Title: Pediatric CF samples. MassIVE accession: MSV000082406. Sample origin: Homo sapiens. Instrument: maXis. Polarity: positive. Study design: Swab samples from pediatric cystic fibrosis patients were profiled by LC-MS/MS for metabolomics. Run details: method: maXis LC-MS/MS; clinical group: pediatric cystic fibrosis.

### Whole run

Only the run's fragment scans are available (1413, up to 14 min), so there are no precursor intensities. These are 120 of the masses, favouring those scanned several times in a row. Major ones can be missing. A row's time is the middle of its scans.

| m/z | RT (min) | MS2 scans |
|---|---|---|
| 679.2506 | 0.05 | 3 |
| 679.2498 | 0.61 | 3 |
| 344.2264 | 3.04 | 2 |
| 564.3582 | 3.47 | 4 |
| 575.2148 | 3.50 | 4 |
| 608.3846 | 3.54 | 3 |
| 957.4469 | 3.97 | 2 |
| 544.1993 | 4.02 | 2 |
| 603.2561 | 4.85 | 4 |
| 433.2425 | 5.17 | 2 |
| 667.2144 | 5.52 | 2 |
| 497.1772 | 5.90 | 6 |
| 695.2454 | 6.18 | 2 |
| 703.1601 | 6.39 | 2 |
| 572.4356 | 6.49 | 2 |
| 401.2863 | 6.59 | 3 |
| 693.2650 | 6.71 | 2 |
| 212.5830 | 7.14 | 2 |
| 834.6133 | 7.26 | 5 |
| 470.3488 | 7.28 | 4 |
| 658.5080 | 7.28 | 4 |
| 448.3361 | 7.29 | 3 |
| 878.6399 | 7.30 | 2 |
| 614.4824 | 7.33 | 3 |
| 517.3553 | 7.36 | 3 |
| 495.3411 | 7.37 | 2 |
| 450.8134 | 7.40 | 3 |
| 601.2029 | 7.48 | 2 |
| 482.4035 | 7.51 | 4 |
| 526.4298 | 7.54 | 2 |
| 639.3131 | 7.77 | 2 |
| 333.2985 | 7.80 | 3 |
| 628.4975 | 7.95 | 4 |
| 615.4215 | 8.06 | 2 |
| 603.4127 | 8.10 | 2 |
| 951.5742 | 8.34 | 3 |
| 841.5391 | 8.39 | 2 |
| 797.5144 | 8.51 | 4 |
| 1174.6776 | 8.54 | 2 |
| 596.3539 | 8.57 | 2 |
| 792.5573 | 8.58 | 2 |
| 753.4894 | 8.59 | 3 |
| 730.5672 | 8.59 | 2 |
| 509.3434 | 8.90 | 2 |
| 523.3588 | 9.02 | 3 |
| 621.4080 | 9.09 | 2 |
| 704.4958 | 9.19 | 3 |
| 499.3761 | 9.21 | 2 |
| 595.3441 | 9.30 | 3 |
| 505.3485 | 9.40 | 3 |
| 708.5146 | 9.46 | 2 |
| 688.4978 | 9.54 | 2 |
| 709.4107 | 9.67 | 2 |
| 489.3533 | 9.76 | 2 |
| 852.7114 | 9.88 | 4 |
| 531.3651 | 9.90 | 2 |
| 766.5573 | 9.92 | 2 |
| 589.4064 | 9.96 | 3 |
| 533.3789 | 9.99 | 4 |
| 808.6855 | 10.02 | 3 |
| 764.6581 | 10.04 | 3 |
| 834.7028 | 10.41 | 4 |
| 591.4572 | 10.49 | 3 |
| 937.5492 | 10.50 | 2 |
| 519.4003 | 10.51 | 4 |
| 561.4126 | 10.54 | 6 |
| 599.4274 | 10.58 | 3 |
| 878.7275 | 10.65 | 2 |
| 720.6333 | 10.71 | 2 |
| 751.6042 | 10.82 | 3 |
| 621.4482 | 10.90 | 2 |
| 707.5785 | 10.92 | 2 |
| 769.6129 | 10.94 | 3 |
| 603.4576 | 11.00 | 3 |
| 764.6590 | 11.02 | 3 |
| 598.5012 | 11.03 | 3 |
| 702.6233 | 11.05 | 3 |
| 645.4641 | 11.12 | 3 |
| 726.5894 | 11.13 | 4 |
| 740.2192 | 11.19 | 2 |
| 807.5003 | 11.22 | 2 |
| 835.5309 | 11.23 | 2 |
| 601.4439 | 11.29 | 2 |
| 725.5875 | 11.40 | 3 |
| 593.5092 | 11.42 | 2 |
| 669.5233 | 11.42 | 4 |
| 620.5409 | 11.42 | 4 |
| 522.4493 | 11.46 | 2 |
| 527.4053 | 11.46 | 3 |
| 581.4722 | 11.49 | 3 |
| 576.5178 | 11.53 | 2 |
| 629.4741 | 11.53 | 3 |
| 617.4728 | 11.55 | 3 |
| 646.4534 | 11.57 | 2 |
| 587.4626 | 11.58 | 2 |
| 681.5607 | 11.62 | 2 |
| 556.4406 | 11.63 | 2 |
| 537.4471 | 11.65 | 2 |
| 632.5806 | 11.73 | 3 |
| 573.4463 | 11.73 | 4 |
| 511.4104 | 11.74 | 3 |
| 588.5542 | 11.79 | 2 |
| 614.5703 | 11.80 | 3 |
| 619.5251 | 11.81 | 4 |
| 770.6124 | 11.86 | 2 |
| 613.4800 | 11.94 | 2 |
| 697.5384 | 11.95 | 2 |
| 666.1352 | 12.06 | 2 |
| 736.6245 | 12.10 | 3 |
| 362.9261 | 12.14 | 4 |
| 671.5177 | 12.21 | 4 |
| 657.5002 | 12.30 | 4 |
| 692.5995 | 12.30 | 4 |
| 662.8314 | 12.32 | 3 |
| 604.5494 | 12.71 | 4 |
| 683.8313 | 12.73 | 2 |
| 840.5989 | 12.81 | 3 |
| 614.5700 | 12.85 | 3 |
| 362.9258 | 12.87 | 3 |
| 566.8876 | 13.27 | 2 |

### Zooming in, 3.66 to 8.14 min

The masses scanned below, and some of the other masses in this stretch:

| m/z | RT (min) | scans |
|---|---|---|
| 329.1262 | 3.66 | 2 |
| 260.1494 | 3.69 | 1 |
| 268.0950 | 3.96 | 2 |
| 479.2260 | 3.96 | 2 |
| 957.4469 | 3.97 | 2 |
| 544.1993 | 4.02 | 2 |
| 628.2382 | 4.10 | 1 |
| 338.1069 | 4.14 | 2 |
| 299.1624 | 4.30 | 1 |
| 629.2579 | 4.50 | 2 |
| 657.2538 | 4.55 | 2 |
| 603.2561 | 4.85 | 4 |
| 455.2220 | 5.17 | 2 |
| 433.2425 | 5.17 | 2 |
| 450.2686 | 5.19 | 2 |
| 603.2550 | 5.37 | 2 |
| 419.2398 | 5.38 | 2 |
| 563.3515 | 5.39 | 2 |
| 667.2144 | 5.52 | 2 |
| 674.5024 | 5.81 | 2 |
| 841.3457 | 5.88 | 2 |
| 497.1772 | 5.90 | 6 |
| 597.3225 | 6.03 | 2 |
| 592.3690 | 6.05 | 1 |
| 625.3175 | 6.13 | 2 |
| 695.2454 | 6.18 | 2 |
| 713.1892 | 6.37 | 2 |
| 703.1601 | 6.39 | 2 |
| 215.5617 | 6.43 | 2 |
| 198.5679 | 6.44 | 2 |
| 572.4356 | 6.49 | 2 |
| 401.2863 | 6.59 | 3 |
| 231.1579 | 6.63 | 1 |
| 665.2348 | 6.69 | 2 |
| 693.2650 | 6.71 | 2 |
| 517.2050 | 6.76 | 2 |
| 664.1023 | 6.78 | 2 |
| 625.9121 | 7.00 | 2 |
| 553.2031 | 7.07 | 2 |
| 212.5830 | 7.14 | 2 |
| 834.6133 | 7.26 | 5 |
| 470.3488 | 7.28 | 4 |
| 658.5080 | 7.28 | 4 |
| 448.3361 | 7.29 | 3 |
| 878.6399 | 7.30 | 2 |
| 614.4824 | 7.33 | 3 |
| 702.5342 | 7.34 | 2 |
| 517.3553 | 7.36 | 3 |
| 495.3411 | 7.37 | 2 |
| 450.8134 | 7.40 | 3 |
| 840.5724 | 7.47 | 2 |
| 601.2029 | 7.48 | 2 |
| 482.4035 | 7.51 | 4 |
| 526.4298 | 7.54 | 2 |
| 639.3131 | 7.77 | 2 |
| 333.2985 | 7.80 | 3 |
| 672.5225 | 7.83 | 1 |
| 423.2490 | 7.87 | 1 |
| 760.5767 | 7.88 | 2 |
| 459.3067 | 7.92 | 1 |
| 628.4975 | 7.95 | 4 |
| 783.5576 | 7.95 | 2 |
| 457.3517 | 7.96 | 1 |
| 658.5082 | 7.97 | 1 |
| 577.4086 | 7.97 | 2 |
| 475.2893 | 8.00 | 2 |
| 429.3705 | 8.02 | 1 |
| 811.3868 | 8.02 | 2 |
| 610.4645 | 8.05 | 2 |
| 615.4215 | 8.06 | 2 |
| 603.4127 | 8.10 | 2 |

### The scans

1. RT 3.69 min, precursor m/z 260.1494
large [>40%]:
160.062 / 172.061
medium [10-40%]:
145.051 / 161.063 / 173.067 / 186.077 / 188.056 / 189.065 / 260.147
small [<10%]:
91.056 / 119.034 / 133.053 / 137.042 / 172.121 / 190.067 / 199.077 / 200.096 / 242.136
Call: C13H17N5O, seen as [M+H]+; assigned to 1,N6-Hydroxy-epoxyoctenal-adenine, CCCCCC(O)c1cnc2c3[nH]cnc3ncn12. Confidence 0.94.
Structure candidates for C13H17N5O [M+H]+, most likely first:
- 1,N6-Hydroxy-epoxyoctenal-adenine, CCCCCC(O)c1cnc2c3[nH]cnc3ncn12: 94%
- other: 6%
Peak formulas, by exact mass:
- m/z 260.147 C13H18N5O+ (precursor)
- m/z 188.056 C8H6N5O+ (loss of C5H12)
- m/z 186.077 C9H8N5+ (loss of C4H10O)
- m/z 172.061 C8H6N5+ (loss of C5H12O)
- m/z 160.062 C7H6N5+
- m/z 145.051 C9H7NO+•
- m/z 119.034 C5H3N4+

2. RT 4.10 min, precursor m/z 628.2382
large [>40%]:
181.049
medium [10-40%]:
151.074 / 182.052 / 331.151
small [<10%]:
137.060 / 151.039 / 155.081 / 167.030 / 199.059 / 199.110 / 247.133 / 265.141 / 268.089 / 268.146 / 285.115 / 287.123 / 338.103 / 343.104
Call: By mass alone: 155.081 C7H11N2O2+, 137.060 C8H9O2+.

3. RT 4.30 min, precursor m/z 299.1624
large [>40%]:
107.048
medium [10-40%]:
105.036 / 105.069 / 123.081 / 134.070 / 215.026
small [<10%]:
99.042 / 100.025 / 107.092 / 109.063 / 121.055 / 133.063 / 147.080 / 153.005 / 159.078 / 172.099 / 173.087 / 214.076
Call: The ion is C19H23O3+. Confidence 0.95.
Peak formulas, by exact mass:
- m/z 147.080 C10H11O+
- m/z 107.048 C7H7O+
- m/z 105.069 C8H9+

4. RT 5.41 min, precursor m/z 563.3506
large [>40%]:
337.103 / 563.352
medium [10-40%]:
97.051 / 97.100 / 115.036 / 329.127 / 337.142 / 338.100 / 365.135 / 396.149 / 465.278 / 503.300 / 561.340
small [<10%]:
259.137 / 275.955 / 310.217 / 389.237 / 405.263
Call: By mass alone: 97.100 C7H13+, 97.051 C3H5N4+.

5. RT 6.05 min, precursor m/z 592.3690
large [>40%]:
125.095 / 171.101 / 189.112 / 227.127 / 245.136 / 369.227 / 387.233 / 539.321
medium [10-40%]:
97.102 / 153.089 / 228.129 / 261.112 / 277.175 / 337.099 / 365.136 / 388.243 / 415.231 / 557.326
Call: The ion is C29H54NO11+. Confidence 0.95.
Peak formulas, by exact mass:
- m/z 539.321 C29H47O9+ (loss of 2 H2O + NH3)
- m/z 415.231 C21H35O8+
- m/z 369.227 C20H33O6+
- m/z 337.099 C12H19NO10+•
- m/z 261.112 C15H17O4+
- m/z 245.136 C12H21O5+
- m/z 227.127 C12H19O4+
- m/z 189.112 C9H17O4+
- m/z 171.101 C9H15O3+
- m/z 125.095 C8H13O+

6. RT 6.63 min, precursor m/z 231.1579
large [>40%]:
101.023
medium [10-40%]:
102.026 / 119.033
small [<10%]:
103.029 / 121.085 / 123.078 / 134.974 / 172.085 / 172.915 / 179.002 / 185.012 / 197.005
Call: C12H23O4+; most likely C12H22O4 as [M+H]+. No structure assigned. Confidence 0.91. Likely class: Fatty Acyls.
Structure candidates for C12H22O4 [M+H]+, most likely first:
- Dibutyl succinate, CCCCOC(=O)CCC(=O)OCCCC: 38%
- 4-octoxy-4-oxobutanoic acid, CCCCCCCCOC(=O)CCC(=O)O: 6%
- dibutyl 2-methylpropanedioate, CCCCOC(=O)C(C)C(=O)OCCCC: 4%
- other: 52%
Peak formulas, by exact mass:
- m/z 121.085 C5H13O3+
- m/z 119.033 C4H7O4+
- m/z 101.023 C4H5O3+

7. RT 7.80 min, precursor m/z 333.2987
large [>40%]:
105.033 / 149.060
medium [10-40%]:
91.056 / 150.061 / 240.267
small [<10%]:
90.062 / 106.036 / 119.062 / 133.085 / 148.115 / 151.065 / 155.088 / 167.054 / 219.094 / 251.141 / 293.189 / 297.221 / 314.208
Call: Ion formula probably C19H41O4+. This scan alone may not settle the call.

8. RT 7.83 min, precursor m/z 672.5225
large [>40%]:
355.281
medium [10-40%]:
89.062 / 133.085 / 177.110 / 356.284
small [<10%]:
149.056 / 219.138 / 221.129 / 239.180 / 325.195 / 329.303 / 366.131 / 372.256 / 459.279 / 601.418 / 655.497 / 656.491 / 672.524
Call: Ion formula probably C34H74NO11+. This scan alone may not settle the call.

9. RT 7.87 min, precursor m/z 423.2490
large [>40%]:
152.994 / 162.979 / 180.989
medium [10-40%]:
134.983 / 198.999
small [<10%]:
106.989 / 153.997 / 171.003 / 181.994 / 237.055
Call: Tentatively dibutyl 2-dibutoxyphosphorylbutanedioate, CCCCOC(=O)CC(C(=O)OCCCC)P(=O)(OCCCC)OCCCC or a related isomer (C20H39O7P, [M+H]+). Confidence 0.52. Likely class: Organic phosphonic acids and derivatives.
Structure candidates for C20H39O7P [M+H]+, most likely first:
- dibutyl 2-dibutoxyphosphorylbutanedioate, CCCCOC(=O)CC(C(=O)OCCCC)P(=O)(OCCCC)OCCCC: 47%
- other: 53%
Peak formulas, by exact mass:
- m/z 198.999 C4H8O7P+
- m/z 180.989 C4H6O6P+
- m/z 162.979 C4H4O5P+
- m/z 152.994 C3H6O5P+
- m/z 134.983 C3H4O4P+

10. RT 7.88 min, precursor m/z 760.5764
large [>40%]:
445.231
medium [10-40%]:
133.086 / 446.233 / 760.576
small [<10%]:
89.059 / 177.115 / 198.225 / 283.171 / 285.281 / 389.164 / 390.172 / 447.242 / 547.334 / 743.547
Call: Ion formula probably C38H82NO13+. Some main peaks are unassigned, so the spectrum may be mixed.

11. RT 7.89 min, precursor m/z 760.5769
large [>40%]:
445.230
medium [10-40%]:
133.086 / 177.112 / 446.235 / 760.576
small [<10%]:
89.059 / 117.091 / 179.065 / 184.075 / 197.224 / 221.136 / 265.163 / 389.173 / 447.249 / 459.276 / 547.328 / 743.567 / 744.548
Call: Ion formula probably C38H82NO13+. This scan alone may not settle the call. Some main peaks are unassigned, so the spectrum may be mixed.

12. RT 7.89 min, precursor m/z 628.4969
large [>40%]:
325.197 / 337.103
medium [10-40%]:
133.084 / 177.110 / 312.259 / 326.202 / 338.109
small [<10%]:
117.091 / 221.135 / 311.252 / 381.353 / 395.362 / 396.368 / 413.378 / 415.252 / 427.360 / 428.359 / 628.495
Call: Ion formula probably C32H70NO10+.

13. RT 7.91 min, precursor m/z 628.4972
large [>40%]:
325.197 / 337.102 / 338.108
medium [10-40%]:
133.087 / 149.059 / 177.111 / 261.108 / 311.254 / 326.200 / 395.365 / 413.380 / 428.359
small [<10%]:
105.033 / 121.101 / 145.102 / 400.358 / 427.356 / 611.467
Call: Ion formula probably C32H70NO10+.

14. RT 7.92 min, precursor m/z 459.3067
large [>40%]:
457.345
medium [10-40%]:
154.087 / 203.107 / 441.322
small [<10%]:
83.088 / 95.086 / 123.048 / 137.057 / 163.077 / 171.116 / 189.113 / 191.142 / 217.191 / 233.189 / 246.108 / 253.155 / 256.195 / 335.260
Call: By mass alone: 171.116 C13H15+, 154.087 C8H12NO2+, 95.086 C7H11+.

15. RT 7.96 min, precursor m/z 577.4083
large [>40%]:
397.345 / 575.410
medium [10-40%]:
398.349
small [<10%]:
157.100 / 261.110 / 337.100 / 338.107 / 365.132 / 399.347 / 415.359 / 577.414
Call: Ion formula probably C34H57O7+. This scan alone may not settle the call. Confidence 0.70.
Structure candidates for C34H56O7 [M+H]+, most likely first:
- CC(C)C(C)CCC(C)C1CCC2C3CC=C4CC(OC5OC(CO)C(O)C(O)C5O)CCC4(C)C3C(=O)CC12C: 11%
- CC1CCC2(CC3CC4C5CCC6CC(OC7OC(CO)C(O)C(O)C7O)CCC6(C)C5CCC4(C)C3C2C)OC1: 7%
- other: 82%
Peak formulas, by exact mass:
- m/z 397.345 C28H45O+

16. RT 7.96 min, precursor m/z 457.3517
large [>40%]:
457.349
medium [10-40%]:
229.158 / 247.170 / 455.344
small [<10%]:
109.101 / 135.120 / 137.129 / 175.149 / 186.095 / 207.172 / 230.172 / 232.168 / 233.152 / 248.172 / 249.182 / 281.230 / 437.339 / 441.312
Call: By mass alone: 109.101 C8H13+.

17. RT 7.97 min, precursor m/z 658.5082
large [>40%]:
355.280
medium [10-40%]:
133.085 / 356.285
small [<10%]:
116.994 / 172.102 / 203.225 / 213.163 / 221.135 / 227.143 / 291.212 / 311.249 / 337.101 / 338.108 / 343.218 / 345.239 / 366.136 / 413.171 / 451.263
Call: Ion formula probably C33H72NO11+. This scan alone may not settle the call. Some main peaks are unassigned, so the spectrum may be mixed.

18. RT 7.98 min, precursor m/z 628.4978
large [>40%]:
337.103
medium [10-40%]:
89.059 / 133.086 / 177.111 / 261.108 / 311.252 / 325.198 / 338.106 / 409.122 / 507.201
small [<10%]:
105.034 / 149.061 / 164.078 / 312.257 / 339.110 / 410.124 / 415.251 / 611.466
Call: By mass alone: 133.086 C6H13O3+, 89.059 C4H9O2+. Possible markers: 89.059 (polyethylene glycol unit).

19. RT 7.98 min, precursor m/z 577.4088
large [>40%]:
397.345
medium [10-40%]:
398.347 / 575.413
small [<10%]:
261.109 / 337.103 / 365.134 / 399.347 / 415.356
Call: Ion formula probably C34H57O7+. This scan alone may not settle the call. Confidence 0.70.
Structure candidates for C34H56O7 [M+H]+, most likely first:
- CC(C)C(C)CCC(C)C1CCC2C3CC=C4CC(OC5OC(CO)C(O)C(O)C5O)CCC4(C)C3C(=O)CC12C: 11%
- CC1CCC2(CC3CC4C5CCC6CC(OC7OC(CO)C(O)C(O)C7O)CCC6(C)C5CCC4(C)C3C2C)OC1: 7%
- other: 82%
Peak formulas, by exact mass:
- m/z 397.345 C28H45O+

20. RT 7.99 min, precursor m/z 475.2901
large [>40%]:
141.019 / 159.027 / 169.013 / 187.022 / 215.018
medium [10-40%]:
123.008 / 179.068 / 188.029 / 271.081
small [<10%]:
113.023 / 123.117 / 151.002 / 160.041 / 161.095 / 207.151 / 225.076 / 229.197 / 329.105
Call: C24H43O9+; most likely C24H42O9 as [M+H]+. No structure assigned. Confidence 0.91.
Structure candidates for C24H42O9 [M+H]+, most likely first:
- CCCCOC(=O)CC(C(=O)OCCCC)C(C(=O)OCCCC)C(O)C(=O)OCCCC (in silico): 12%
- other: 88%
Peak formulas, by exact mass:
- m/z 215.018 C8H7O7+
- m/z 187.022 C7H7O6+
- m/z 169.013 C7H5O5+
- m/z 161.095 C11H13O+
- m/z 159.027 C6H7O5+
- m/z 123.117 C9H15+
- m/z 113.023 C5H5O3+

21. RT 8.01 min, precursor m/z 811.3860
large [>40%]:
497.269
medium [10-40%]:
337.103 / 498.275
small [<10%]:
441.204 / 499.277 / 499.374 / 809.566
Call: C42H60NaO14+; most likely C42H60O14 as [M+Na]+. No structure assigned. Confidence 0.74.
Peak formulas, by exact mass:
- m/z 497.269 C24H42NaO9+
- m/z 337.103 C18H18NaO5+

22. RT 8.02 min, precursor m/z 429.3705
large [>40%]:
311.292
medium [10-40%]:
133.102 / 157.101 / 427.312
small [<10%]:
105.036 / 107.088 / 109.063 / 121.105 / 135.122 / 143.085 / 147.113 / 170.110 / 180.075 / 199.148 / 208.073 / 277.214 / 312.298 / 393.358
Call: Ion formula probably C29H49O2+. This scan alone may not settle the call.

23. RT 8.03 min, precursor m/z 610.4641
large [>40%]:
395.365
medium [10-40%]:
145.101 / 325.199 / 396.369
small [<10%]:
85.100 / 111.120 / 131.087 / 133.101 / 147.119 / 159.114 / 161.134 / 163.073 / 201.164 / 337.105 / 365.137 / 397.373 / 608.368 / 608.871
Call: C35H64NO7+; most likely C35H60O7 as [M+NH4]+. No structure assigned. Some main peaks are unassigned, so the spectrum may be mixed.

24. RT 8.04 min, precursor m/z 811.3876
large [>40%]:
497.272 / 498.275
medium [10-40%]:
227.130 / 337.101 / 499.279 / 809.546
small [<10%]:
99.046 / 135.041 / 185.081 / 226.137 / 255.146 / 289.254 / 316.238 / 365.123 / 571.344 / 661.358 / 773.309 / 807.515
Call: C42H60NaO14+; most likely C42H60O14 as [M+Na]+. No structure assigned. This scan alone may not settle the call. Confidence 0.72.
Peak formulas, by exact mass:
- m/z 661.358 C36H53O11+
- m/z 498.275 C31H39NaO4+•
- m/z 365.123 C18H21O8+
- m/z 185.081 C9H13O4+
- m/z 135.041 C6H8NaO2+

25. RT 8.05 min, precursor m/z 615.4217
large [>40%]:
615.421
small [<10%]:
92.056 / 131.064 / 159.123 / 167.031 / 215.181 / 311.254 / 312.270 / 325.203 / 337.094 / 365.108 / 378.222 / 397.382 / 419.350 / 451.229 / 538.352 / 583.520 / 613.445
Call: Comes out with scan 23, and the two masses fit one molecule, C35H60O7, as [M+NH4]+ there and [M+Na]+ here. The ion is then C35H60NaO7+.

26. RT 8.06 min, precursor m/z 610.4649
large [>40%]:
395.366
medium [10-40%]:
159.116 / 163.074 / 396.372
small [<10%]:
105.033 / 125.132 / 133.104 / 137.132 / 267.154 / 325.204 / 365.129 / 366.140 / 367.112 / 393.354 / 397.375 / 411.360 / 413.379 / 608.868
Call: C35H64NO7+; most likely C35H60O7 as [M+NH4]+. No structure assigned. Some main peaks are unassigned, so the spectrum may be mixed.

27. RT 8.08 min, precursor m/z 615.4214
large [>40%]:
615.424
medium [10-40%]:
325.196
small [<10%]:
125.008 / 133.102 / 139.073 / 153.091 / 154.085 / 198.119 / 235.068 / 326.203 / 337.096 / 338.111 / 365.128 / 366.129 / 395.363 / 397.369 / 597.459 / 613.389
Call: Comes out with scan 23, and the two masses fit one molecule, C35H60O7, as [M+NH4]+ there and [M+Na]+ here. So this ion is probably C35H60NaO7+.

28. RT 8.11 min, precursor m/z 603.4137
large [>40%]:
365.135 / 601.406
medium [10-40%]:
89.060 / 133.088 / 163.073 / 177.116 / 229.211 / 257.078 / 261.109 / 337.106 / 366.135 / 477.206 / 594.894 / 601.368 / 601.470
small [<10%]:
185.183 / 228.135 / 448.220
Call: By mass alone: 89.060 C4H9O2+.

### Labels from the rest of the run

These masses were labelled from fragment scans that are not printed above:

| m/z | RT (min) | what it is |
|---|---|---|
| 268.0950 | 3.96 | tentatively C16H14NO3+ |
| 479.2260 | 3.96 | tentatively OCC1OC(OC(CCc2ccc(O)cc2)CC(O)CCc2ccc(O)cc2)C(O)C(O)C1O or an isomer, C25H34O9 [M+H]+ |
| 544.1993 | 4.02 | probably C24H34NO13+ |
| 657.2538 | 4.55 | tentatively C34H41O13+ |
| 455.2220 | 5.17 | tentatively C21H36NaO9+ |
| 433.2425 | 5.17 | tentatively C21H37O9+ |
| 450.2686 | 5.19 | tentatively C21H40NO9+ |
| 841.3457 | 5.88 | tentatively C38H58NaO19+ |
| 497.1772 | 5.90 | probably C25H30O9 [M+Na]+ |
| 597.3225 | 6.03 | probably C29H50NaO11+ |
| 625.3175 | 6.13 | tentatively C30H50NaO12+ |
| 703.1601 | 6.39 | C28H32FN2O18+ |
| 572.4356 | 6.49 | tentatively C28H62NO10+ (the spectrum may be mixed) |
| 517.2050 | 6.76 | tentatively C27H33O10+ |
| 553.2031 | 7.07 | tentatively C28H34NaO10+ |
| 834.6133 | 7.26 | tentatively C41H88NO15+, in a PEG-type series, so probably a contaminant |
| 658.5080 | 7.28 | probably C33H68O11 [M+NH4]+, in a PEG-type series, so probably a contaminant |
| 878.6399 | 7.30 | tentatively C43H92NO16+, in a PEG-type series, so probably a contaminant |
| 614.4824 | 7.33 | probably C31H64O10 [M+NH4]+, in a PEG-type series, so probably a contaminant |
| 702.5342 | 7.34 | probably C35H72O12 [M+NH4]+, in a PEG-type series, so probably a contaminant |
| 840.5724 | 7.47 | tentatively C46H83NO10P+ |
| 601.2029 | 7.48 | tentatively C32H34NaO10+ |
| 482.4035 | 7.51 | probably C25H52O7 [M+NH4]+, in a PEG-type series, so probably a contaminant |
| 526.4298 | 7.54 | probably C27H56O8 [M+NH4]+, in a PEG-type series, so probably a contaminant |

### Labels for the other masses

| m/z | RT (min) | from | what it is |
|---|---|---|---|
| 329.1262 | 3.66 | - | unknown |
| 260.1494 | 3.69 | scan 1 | 1,N6-Hydroxy-epoxyoctenal-adenine, C13H17N5O [M+H]+ |
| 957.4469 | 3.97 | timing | probably [2M+H]+ of the molecule that gives 479.2260 (C25H34O9) |
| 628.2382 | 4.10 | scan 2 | unknown |
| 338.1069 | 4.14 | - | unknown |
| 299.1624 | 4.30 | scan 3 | C19H23O3+ |
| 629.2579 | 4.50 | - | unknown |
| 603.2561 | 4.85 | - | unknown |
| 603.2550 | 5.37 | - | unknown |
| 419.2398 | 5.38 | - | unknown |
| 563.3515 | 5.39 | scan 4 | unknown |
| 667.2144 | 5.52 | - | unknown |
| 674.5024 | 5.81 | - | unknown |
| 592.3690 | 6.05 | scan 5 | C29H54NO11+ |
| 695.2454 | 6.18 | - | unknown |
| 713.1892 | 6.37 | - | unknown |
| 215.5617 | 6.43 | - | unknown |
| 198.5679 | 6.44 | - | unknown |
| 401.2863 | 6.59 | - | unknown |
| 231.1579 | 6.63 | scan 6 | probably C12H22O4 [M+H]+ |
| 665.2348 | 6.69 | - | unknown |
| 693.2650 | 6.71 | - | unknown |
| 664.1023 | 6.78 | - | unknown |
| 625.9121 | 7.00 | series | probably a PEG-type polymer or detergent, in a series 44.026 Da apart in neutral mass |
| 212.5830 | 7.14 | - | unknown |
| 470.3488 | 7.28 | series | probably a PEG-type polymer or detergent, in a series 44.026 Da apart in neutral mass |
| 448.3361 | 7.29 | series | probably a PEG-type polymer or detergent, in a series 44.026 Da apart in neutral mass |
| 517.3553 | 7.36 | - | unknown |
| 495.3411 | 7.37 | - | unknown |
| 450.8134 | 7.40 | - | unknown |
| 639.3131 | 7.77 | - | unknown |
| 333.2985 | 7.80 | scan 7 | tentatively C19H41O4+ |
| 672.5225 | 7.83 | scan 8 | tentatively C34H74NO11+ |
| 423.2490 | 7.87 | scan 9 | tentatively dibutyl 2-dibutoxyphosphorylbutanedioate or an isomer, C20H39O7P [M+H]+, usually a lab contaminant |
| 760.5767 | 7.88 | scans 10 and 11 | tentatively C38H82NO13+ (the spectrum may be mixed) |
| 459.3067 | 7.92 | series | probably a PEG-type polymer or detergent, in a series 44.026 Da apart in neutral mass |
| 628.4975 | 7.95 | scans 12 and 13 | tentatively C32H70NO10+ |
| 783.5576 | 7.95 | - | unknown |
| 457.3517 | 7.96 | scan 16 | unknown |
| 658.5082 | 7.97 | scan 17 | tentatively C33H72NO11+ (the spectrum may be mixed) |
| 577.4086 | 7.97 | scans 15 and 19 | tentatively C34H57O7+ |
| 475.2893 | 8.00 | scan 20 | probably C24H42O9 [M+H]+ |
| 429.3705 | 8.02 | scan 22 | tentatively C29H49O2+ |
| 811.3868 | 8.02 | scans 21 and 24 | probably C42H60O14 [M+Na]+ |
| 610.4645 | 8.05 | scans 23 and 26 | probably C35H60O7 [M+NH4]+ (the spectrum may be mixed) |
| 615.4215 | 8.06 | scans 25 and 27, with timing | probably [M+Na]+ of the molecule that gives 610.4645 (C35H60O7) |
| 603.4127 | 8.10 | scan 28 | unknown |

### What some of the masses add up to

- At 3.96 min, 2 masses probably come from one molecule, tentatively OCC1OC(OC(CCc2ccc(O)cc2)CC(O)CCc2ccc(O)cc2)C(O)C(O)C1O or an isomer (C25H34O9): 479.2260 [M+H]+ and 957.4469 [2M+H]+.
- At 8.05 min, 2 masses probably come from one molecule, C35H60O7: 610.4645 [M+NH4]+ and 615.4215 [M+Na]+.